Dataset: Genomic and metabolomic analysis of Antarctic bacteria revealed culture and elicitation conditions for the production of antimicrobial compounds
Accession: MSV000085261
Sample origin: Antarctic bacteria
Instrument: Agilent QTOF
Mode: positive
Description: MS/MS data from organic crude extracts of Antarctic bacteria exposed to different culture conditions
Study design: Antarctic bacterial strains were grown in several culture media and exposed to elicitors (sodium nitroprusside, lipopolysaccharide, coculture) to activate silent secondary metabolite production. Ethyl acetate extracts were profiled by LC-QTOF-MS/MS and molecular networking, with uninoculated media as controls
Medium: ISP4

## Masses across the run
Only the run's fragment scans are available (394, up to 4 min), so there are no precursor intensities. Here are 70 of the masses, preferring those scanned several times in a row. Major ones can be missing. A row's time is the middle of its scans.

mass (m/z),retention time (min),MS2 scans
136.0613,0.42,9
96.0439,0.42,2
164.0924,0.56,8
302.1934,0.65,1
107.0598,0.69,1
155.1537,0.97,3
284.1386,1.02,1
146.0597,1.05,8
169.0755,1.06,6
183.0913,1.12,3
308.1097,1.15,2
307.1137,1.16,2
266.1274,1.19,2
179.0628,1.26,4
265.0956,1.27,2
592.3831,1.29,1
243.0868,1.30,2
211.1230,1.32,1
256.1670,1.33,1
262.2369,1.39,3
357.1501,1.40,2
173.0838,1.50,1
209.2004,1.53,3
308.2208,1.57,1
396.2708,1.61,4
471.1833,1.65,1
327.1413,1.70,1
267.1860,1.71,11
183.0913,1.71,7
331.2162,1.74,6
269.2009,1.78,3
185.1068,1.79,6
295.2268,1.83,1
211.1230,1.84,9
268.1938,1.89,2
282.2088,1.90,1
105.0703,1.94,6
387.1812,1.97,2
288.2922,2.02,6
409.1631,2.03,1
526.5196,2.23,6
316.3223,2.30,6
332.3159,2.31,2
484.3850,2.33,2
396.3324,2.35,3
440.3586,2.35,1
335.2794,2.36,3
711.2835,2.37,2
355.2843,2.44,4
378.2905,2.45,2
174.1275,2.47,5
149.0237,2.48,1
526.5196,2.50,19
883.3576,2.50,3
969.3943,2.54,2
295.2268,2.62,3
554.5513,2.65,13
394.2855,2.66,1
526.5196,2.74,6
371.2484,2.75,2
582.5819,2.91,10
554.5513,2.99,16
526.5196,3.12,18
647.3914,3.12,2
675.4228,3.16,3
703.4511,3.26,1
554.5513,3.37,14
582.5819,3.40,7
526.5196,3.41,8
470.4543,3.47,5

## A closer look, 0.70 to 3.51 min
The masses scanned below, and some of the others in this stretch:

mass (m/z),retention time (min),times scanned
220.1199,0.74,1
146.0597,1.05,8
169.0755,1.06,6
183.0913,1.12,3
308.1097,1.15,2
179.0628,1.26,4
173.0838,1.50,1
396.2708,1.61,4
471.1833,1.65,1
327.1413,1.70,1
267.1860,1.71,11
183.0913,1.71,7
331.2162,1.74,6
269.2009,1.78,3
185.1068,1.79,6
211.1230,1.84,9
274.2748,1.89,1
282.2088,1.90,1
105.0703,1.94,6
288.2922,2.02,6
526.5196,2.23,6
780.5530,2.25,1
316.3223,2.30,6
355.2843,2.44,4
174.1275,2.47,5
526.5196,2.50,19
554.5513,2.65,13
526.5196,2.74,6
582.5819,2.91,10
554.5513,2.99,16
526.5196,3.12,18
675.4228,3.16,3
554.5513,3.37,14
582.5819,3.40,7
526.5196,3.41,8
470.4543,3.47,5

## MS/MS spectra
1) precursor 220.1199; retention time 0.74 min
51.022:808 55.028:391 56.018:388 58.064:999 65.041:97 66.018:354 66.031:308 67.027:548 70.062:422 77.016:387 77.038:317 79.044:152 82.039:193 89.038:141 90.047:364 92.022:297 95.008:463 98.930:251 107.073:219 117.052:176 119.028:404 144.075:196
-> By mass alone: 58.064 C3H8N+, 55.028 C2H3N2+.

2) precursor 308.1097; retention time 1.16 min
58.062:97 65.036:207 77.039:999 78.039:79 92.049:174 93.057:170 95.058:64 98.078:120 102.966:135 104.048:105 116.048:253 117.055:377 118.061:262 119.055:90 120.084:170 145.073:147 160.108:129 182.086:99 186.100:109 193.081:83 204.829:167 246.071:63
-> By mass alone: 92.049 C6H6N+, 77.039 C6H5+.

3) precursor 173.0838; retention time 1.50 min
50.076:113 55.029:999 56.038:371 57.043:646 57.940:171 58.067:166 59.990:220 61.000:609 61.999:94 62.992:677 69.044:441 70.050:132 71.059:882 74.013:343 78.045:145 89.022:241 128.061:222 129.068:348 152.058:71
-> Losses from the precursor: CH3NO to 128.061. By mass alone: 71.059 C3H7N2+, 69.044 C3H5N2+, 58.067 C3H8N+, 57.043 C2H5N2+, 55.029 C2H3N2+.

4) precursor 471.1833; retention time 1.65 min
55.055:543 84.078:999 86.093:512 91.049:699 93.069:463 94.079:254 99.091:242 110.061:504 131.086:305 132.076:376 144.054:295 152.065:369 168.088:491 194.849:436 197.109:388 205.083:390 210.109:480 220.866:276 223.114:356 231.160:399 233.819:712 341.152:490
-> By mass alone: 131.086 C10H11+, 110.061 C6H8NO+, 99.091 C5H11N2+, 55.055 C4H7+.

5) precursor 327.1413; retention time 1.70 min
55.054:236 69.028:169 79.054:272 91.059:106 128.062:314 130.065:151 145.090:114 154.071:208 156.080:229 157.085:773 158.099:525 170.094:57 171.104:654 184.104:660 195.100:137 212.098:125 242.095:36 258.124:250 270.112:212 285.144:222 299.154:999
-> Losses from the precursor: C5H8O4 to 195.100. By mass alone: 130.065 C9H8N+, 79.054 C6H7+, 55.054 C4H7+. Often a marker: 130.065 (indole methylene); isomers are possible.

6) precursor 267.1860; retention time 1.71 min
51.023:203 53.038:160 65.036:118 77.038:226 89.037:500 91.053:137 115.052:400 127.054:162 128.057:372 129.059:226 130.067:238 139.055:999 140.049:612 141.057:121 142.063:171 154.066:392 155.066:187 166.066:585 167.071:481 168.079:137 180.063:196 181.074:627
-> Likely calcium adduct ion: CaC14H29NO+.

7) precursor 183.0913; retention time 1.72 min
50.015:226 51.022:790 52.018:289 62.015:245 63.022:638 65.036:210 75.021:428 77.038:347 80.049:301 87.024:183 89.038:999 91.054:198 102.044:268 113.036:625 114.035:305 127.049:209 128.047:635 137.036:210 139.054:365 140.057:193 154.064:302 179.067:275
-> Likely formula C12H10N2 ([M+H]+, ion C12H11N2+). This scan alone may not settle the call.
Candidates for C12H10N2 [M+H]+, with the chance of each: 5,10-dihydrophenazine, c1ccc2c(c1)Nc1ccccc1N2: 0.07; 9H-carbazol-3-amine, Nc1ccc2[nH]c3ccccc3c2c1: 0.05; other: 0.88
Peak formulas, by exact mass: m/z 51.022 C4H3+; m/z 52.018 C3H2N+; m/z 63.022 C5H3+; m/z 77.038 C6H5+; m/z 80.049 C5H6N+; m/z 89.038 C7H5+; m/z 91.054 C7H7+; m/z 139.054 C11H7+; m/z 154.064 C11H8N+

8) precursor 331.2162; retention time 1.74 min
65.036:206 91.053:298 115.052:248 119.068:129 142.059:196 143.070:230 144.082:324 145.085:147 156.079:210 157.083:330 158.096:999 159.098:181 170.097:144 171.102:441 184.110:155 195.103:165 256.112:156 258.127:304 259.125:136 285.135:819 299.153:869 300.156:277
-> [M]+ of C23H27N2; best candidate, uncertain: CN1C(=CC2=[N+](C)c3ccccc3C2(C)C)C(C)(C)c2ccccc21. Some main peaks are unassigned, so the spectrum may be mixed.

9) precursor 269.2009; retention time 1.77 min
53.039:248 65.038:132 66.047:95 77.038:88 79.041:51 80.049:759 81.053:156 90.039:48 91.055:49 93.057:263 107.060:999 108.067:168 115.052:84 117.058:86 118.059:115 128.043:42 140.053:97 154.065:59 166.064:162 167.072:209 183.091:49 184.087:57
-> [M+H]+ of C18H24N2, probably 6PPD, CC(C)CC(C)Nc1ccc(Nc2ccccc2)cc1.
Candidates for C18H24N2 [M+H]+, with the chance of each: 6PPD, CC(C)CC(C)Nc1ccc(Nc2ccccc2)cc1: 0.86; 4-N-hexan-2-yl-1-N-phenylbenzene-1,4-diamine, CCCCC(C)Nc1ccc(Nc2ccccc2)cc1: 0.04; other: 0.10
Peak formulas, by exact mass: m/z 53.039 C4H5+; m/z 65.038 C5H5+; m/z 77.038 C6H5+ phenyl; m/z 80.049 C5H6N+; m/z 91.055 C7H7+; m/z 107.060 C6H7N2+; m/z 154.065 C11H8N+; m/z 183.091 C12H11N2+

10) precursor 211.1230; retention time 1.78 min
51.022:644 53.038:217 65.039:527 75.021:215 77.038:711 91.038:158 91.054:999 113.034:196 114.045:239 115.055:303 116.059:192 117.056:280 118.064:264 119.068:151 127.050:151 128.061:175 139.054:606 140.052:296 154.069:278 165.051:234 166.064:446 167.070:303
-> Likely formula C14H14N2 ([M+H]+, ion C14H15N2+).
Candidates for C14H14N2 [M+H]+, with the chance of each: N,N-diphenylaziridin-1-amine, c1ccc(N(c2ccccc2)N2CC2)cc1: 0.07; 2-ethenyl-1,1-diphenylhydrazine, C=CNN(c1ccccc1)c1ccccc1: 0.05; other: 0.88
Peak formulas, by exact mass: m/z 51.022 C4H3+; m/z 53.038 C4H5+; m/z 65.039 C5H5+; m/z 77.038 C6H5+; m/z 91.054 C7H7+; m/z 115.055 C9H7+; m/z 118.064 C8H8N+; m/z 139.054 C11H7+; m/z 166.064 C12H8N+

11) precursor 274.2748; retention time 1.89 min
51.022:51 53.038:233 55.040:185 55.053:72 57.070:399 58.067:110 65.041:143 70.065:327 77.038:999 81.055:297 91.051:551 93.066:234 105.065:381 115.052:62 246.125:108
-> Ion formula C16H36NO2+; adduct and structure open. This scan alone may not settle the call. Some main peaks are unassigned, so the spectrum may be mixed.

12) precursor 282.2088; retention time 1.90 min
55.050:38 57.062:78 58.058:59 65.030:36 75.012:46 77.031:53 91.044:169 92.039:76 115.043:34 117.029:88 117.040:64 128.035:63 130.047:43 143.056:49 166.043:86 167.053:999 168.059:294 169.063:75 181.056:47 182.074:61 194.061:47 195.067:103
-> Reads as siloxane background ion. This scan alone may not settle the call.

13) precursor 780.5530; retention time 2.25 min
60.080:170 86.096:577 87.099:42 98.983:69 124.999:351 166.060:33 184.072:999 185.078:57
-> Ion formula probably C42H80NNaO8P+. Another ion of the same compound would help confirm this.
Peak formulas, by exact mass: m/z 60.080 C3H10N+; m/z 86.096 C5H12N+

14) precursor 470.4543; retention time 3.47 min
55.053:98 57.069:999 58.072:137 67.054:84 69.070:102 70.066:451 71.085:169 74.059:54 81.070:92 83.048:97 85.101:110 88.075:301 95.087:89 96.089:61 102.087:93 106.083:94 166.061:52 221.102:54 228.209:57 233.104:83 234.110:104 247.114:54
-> Tentative formulas, best first: C29H60NO3+ 0.67. The first would be C29H59NO3 as [M+H]+. Assuming C29H60NO3+: peaks explained: 88.075 C4H10NO+, 85.101 C6H13+, 83.048 C5H7O+, 81.070 C6H9+, 74.059 C3H8NO+, 71.085 C5H11+, 70.066 C4H8N+, 69.070 C5H9+, 67.054 C5H7+, 57.069 C4H9+, 55.053 C4H7+.

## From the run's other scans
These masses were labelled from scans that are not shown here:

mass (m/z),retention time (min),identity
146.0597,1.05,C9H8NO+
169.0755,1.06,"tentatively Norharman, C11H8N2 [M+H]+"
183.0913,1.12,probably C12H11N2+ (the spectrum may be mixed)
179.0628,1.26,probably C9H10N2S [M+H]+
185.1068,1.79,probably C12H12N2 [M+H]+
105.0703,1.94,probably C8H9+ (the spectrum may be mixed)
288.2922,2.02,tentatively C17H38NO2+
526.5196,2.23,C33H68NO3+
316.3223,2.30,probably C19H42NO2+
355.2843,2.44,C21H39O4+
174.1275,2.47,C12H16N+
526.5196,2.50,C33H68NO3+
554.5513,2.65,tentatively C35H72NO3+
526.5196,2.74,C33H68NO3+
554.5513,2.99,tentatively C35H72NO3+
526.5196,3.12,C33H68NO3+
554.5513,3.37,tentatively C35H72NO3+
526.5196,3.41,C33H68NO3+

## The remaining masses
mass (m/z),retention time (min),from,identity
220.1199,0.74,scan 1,unassigned
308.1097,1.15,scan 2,unassigned
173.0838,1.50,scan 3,unassigned
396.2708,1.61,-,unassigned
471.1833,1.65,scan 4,unassigned
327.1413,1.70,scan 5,unassigned
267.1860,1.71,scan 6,probably a calcium adduct ion
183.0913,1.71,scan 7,probably C12H10N2 [M+H]+
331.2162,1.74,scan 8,"tentatively CN1C(=CC2=[N+](C)c3ccccc3C2(C)C)C(C)(C)c2ccccc21, C23H27N2 [M]+ (the spectrum may be mixed), usually a lab contaminant"
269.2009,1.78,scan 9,"likely 6PPD, C18H24N2 [M+H]+, usually a lab contaminant"
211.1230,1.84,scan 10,probably C14H14N2 [M+H]+
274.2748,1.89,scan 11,probably C16H36NO2+ (the spectrum may be mixed)
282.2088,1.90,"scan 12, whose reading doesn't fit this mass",unassigned
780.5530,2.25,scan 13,tentatively C42H80NNaO8P+
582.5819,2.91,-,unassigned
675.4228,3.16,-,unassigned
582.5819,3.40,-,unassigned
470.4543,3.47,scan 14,unassigned